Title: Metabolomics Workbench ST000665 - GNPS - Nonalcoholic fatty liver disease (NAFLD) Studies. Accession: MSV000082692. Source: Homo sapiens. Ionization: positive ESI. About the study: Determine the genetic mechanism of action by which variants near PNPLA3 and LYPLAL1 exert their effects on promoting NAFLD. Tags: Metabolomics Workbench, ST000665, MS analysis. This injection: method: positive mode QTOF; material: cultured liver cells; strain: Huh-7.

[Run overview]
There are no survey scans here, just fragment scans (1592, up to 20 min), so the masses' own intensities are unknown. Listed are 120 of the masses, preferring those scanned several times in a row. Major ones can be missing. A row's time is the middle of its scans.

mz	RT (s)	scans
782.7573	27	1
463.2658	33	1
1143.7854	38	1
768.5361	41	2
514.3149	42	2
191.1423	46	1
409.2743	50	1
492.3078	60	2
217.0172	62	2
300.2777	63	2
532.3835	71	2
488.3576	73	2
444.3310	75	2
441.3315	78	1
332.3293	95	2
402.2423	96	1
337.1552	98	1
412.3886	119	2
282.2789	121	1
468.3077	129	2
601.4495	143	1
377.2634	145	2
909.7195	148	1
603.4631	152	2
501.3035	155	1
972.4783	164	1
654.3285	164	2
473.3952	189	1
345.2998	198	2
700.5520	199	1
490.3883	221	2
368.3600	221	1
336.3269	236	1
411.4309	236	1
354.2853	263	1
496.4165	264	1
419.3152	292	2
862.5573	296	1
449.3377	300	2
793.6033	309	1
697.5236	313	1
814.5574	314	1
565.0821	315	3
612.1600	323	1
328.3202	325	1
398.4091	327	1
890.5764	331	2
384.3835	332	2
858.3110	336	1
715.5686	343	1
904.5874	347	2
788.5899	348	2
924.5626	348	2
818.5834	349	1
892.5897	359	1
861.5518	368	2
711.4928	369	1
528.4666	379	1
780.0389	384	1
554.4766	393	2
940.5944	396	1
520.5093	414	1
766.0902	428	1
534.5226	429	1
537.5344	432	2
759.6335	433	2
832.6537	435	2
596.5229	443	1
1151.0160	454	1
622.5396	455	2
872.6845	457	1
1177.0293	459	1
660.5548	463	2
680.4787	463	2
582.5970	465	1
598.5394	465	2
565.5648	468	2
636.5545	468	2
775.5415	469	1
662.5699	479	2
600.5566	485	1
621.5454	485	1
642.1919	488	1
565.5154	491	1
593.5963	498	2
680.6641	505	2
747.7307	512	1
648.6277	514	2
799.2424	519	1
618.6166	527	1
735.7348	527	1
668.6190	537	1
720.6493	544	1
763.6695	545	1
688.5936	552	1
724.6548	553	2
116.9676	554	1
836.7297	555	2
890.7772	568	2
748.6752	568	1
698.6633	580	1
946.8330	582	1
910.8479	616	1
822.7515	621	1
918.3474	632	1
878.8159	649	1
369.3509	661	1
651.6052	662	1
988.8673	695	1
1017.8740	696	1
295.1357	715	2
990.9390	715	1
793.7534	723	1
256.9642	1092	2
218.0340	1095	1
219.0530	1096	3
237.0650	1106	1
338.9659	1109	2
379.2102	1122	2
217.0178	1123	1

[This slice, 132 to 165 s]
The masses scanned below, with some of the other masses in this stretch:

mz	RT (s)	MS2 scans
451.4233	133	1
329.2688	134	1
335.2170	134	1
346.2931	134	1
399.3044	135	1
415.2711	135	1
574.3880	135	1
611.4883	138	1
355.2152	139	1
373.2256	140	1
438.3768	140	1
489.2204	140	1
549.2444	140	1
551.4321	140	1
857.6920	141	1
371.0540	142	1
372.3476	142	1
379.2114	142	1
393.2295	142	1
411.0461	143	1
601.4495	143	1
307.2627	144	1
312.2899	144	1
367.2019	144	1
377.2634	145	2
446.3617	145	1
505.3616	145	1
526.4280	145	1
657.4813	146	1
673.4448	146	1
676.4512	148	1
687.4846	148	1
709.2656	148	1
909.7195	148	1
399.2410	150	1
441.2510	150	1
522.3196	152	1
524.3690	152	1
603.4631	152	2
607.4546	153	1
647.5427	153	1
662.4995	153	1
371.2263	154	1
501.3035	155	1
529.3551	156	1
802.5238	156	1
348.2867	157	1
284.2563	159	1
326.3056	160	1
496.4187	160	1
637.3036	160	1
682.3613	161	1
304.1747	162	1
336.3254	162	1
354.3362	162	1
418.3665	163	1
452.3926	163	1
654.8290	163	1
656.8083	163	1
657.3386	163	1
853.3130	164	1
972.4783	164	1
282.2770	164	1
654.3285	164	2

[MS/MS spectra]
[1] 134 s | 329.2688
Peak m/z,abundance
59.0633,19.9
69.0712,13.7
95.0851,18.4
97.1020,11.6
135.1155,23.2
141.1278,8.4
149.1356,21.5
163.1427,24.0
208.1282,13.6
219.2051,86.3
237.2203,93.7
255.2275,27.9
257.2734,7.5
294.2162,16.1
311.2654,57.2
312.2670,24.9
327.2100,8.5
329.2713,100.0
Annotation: Probably MG 16:1, C19H36O4, as [M+H]+.

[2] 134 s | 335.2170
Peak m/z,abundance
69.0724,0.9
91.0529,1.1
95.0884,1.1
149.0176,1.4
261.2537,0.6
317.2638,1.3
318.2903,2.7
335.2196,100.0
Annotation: Tentative composition C18H32NaO4+.

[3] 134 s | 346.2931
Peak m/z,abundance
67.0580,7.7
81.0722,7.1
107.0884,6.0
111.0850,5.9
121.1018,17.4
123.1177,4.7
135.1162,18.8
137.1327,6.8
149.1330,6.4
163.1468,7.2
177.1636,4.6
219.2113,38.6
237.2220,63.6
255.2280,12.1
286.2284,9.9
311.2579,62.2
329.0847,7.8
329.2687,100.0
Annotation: Appears at about the same time as scan 1, and the two masses fit one molecule, C19H36O4, as [M+H]+ there and [M+NH4]+ here. So this ion is probably C19H40NO4+.
Fragment ions:
- 121.1018 C9H13+
- 123.1177 C9H15+
- 135.1162 C10H15+
- 137.1327 C10H17+
- 149.1330 C11H17+
- 177.1636 C13H21+
- 219.2113 C16H27+
- 237.2220 C16H29O+
- 311.2579 C19H35O3+ (loss of H2O + NH3)
- 329.2687 C19H37O4+ (loss of NH3)

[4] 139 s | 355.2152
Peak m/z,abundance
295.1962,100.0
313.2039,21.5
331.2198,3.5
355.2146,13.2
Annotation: Candidate ion formulas, none certain: C17H31N4O2S+ 0.21. Precursor loses C2H4O2 to 295.1962.

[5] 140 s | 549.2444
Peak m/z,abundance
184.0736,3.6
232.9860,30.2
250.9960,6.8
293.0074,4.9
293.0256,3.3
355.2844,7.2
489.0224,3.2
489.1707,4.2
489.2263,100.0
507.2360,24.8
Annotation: Precursor loses C2H2O to 507.2360, C2H4O2 to 489.2263.

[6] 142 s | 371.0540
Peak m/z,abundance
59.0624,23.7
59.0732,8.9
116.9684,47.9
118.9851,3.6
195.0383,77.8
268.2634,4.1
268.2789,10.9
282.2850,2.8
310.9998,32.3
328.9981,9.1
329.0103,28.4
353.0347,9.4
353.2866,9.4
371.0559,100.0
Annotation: Reads as metal adduct ion. A better scan would help confirm this.

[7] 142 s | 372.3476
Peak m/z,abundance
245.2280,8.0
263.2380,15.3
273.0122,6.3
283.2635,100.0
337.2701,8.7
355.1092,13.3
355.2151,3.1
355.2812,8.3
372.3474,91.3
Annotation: Candidate ion formulas, none certain: C22H46NO3+ 0.10.

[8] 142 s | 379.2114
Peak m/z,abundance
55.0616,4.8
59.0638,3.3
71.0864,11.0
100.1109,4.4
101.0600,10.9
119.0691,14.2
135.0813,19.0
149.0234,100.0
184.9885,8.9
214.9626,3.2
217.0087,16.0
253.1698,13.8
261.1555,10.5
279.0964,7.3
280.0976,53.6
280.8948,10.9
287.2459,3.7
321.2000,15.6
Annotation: Likely formula C21H30O6 ([M+H]+, ion C21H31O6+). Likely class: Benzene and substituted derivatives.
Structure candidates for C21H30O6 [M+H]+, most likely first:
- CCCCC(CC)COC(=O)c1ccccc1C(=O)OC1(OC)CCCO1 (0.05)
- CCCCCCCCOC(=O)c1ccccc1C(=O)OCCCCC(=O)O (in silico) (0.05)
- 2-[2-ethyl-6-(oxan-2-yloxy)hexoxy]carbonylbenzoic acid, CCC(CCCCOC1CCCCO1)COC(=O)c1ccccc1C(=O)O (0.04)
- none of these (0.86)
Fragment ions:
- 71.0864 C5H11+
- 101.0600 C5H9O2+
- 135.0813 C9H11O+
- 149.0234 C8H5O3+

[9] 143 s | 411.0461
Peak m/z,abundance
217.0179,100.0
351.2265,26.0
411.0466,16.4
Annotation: Candidate ion formulas, none certain: C16H15N2O9S+ 0.09.

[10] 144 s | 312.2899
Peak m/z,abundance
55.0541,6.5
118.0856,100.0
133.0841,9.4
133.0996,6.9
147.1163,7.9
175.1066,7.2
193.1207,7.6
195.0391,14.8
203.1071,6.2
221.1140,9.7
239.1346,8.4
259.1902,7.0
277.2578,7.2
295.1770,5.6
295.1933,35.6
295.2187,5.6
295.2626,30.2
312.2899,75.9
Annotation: Tentative composition C19H38NO2+.
Structure candidates for C19H34O2 [M+NH4]+, most likely first:
- Sterculic acid, CCCCCCCCC1=C(CCCCCCCC(=O)O)C1 (0.10)
- none of these (0.90)
Fragment ions:
- 55.0541 C4H7+
- 118.0856 C5H12NO2+
- 147.1163 C11H15+
- 295.2626 C19H35O2+ (loss of NH3)
- 312.2899 C19H38NO2+ precursor

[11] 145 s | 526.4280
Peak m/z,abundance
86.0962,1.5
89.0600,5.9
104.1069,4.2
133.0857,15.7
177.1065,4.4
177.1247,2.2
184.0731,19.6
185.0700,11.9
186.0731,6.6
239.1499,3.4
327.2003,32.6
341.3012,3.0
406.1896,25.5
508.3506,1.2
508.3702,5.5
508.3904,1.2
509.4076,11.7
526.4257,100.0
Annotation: Fragments with one fitting formula: 104.1069 C5H14NO+, 89.0600 C4H9O2+.

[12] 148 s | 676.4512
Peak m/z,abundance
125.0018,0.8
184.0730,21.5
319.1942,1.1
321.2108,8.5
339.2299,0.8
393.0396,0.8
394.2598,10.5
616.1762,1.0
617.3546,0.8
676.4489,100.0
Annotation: Candidate ion formulas, none certain: C35H67NO9P+ 0.18.

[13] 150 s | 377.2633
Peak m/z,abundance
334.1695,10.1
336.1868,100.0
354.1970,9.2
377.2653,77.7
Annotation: Tentative composition C21H38NaO4+. Another ion of the same compound would help confirm this. Some main peaks are unassigned, so the spectrum may be mixed.

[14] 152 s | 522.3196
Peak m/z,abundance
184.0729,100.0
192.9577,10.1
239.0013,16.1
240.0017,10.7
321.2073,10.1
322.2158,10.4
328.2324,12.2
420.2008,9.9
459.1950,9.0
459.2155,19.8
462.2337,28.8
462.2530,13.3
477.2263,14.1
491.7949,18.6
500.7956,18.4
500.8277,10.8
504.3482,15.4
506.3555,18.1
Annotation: Tentative composition C25H49NO8P+.

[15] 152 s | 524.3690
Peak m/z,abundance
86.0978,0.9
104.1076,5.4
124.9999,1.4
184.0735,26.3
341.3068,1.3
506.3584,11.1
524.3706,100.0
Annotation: Level 3: LPC 18:0 | C26H54NO7P | [M+H]+.
Fragment ions:
- 104.1076 C5H14NO+
- 124.9999 C2H6O4P+
- 184.0735 C5H15NO4P+
- 341.3068 C21H41O3+
- 506.3584 C26H53NO6P+ (loss of H2O)
- 524.3706 C26H55NO7P+ precursor

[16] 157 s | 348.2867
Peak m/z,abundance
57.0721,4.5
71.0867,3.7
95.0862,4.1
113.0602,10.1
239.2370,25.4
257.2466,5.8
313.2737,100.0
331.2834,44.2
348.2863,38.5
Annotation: Ion formula C20H39NNaO2+; adduct and structure open. Another ion of the same compound would help confirm this.
Fragment ions:
- 95.0862 C7H11+
- 113.0602 C6H9O2+
- 239.2370 C16H31O+
- 257.2466 C16H33O2+ (loss of C4H6NNa)
- 348.2863 C20H39NNaO2+ precursor

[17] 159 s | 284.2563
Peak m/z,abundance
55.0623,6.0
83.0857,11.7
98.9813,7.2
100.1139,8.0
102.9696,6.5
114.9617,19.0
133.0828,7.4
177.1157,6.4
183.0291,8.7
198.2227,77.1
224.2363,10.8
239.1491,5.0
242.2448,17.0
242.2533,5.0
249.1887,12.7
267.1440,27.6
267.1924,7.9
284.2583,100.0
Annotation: Tentative composition C17H34NO2+.

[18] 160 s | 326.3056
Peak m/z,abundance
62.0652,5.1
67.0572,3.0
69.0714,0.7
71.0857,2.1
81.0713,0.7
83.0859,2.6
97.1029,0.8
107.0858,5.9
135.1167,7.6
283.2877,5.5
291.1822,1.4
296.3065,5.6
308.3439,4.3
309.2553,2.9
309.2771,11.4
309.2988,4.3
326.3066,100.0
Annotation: Ion formula C20H40NO2+; adduct and structure open.
Fragment ions:
- 71.0857 C5H11+
- 83.0859 C6H11+
- 107.0858 C8H11+
- 135.1167 C10H15+
- 309.2771 C20H37O2+ (loss of NH3)
- 326.3066 C20H40NO2+ precursor

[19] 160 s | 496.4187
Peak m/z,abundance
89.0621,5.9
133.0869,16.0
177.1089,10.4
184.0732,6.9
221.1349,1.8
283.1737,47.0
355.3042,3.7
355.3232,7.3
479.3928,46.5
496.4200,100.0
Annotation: Likely formula C26H54O7 ([M+NH4]+, ion C26H58NO7+). Likely class: Organooxygen compounds.
Fragment ions:
- 283.1737 C12H27O7+
- 479.3928 C26H55O7+ (loss of NH3)
- 496.4200 C26H58NO7+ precursor

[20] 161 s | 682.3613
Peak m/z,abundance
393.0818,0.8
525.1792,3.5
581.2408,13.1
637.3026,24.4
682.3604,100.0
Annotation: Candidate ion formulas, none certain: C35H56NO10S+ 0.12.

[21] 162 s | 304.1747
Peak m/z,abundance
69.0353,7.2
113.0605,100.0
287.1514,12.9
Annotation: Tentatively C=C(C)C(=O)OCCOCCOCCOC(=O)C(=C)C or a related isomer (C14H22O6, [M+NH4]+). Likely class: Carboxylic acids and derivatives.
Structure candidates for C14H22O6 [M+NH4]+, most likely first:
- C=C(C)C(=O)OCCOCCOCCOC(=O)C(=C)C (0.47)
- none of these (0.53)
Fragment ions:
- 113.0605 C6H9O2+

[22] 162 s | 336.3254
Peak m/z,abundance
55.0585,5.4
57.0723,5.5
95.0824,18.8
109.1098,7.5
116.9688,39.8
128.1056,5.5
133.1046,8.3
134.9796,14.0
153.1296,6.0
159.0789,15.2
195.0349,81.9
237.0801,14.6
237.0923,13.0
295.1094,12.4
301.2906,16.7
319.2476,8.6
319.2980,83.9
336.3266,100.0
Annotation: Ion formula C22H42NO+; adduct and structure open. Another ion of the same compound would help confirm this.

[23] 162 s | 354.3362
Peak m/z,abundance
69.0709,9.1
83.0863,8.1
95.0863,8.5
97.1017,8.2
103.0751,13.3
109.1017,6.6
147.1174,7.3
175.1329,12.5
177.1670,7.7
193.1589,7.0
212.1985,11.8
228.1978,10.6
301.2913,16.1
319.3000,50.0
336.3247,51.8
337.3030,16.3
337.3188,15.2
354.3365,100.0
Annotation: Ion formula C22H44NO2+; adduct and structure open.
Fragment ions:
- 69.0709 C5H9+
- 83.0863 C6H11+
- 95.0863 C7H11+
- 97.1017 C7H13+
- 103.0751 C5H11O2+
- 109.1017 C8H13+
- 147.1174 C11H15+
- 193.1589 C13H21O+
- 319.3000 C22H39O+ (loss of H2O + NH3)
- 336.3247 C22H42NO+ (loss of H2O)
- 354.3365 C22H44NO2+ precursor

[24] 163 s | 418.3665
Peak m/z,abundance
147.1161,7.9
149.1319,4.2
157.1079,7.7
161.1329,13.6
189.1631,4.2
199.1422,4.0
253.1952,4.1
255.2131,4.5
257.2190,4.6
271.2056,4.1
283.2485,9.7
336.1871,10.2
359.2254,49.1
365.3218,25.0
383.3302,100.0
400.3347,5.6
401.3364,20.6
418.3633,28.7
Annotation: Precursor loses H2O + NH3 to 383.3302. Fragments with one fitting formula: 161.1329 C12H17+, 157.1079 C6H13N4O+.

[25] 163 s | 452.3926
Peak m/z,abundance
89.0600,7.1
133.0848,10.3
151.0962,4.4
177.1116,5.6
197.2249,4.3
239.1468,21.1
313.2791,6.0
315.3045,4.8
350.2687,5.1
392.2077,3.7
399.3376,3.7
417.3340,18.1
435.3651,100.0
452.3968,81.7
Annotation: Tentative composition C24H54NO6+. A better scan would help confirm this.

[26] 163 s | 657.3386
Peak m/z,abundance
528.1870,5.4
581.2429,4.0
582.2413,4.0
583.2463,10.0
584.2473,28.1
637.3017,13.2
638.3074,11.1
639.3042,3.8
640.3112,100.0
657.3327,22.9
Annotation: Unassigned.

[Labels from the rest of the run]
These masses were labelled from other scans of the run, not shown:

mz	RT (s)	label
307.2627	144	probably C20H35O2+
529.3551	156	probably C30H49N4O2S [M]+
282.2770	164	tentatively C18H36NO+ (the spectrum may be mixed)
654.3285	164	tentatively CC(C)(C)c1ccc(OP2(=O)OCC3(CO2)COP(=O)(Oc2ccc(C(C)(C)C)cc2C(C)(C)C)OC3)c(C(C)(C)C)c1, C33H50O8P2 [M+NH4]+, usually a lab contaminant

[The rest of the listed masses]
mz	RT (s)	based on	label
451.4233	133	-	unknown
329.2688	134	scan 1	likely MG 16:1, C19H36O4 [M+H]+
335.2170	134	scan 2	tentatively C18H32NaO4+
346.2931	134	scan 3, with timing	probably [M+NH4]+ of the molecule that gives 329.2688 (likely MG 16:1)
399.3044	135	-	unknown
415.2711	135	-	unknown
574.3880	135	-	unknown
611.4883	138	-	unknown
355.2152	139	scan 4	unknown
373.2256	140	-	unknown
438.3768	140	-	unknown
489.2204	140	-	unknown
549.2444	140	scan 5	unknown
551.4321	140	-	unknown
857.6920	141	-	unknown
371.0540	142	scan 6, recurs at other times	probably a metal adduct ion (perhaps background, or a peak's tail)
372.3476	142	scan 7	unknown
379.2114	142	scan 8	probably C21H30O6 [M+H]+
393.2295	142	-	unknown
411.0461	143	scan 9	unknown
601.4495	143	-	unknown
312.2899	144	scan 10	tentatively C19H38NO2+
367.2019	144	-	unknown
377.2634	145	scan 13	tentatively C21H38NaO4+ (the spectrum may be mixed)
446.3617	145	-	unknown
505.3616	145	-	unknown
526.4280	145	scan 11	unknown
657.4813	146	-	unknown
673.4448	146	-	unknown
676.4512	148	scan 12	unknown
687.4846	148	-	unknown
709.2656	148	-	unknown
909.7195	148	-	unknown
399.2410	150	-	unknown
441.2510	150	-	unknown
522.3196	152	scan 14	tentatively C25H49NO8P+
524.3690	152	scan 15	LPC 18:0, C26H54NO7P [M+H]+
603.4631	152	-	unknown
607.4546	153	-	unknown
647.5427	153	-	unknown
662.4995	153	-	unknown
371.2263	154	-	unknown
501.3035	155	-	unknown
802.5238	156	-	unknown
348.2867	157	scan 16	probably C20H39NNaO2+
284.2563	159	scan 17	tentatively C17H34NO2+
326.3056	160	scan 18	C20H40NO2+
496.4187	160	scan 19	probably C26H54O7 [M+NH4]+
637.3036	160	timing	probably [M+H]+ of the molecule that gives 654.3285 (C33H50O8P2), usually a lab contaminant
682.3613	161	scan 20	unknown
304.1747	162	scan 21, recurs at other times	tentatively C=C(C)C(=O)OCCOCCOCCOC(=O)C(=C)C or an isomer, C14H22O6 [M+NH4]+, usually a lab contaminant (perhaps background, or a peak's tail)
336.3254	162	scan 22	probably C22H42NO+
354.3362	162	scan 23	C22H44NO2+
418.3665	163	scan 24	unknown
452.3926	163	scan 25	tentatively C24H54NO6+
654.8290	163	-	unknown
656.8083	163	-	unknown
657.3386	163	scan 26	unknown
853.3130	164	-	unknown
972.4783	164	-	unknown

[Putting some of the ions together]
- At 134 s, 2 masses probably come from one molecule, likely MG 16:1 (C19H36O4): 329.2688 [M+H]+ and 346.2931 [M+NH4]+.
- At 164 s, 2 masses probably come from one molecule, tentatively CC(C)(C)c1ccc(OP2(=O)OCC3(CO2)COP(=O)(Oc2ccc(C(C)(C)C)cc2C(C)(C)C)OC3)c(C(C)(C)C)c1 (C33H50O8P2), usually a lab contaminant: 654.3285 [M+NH4]+ and 637.3036 [M+H]+.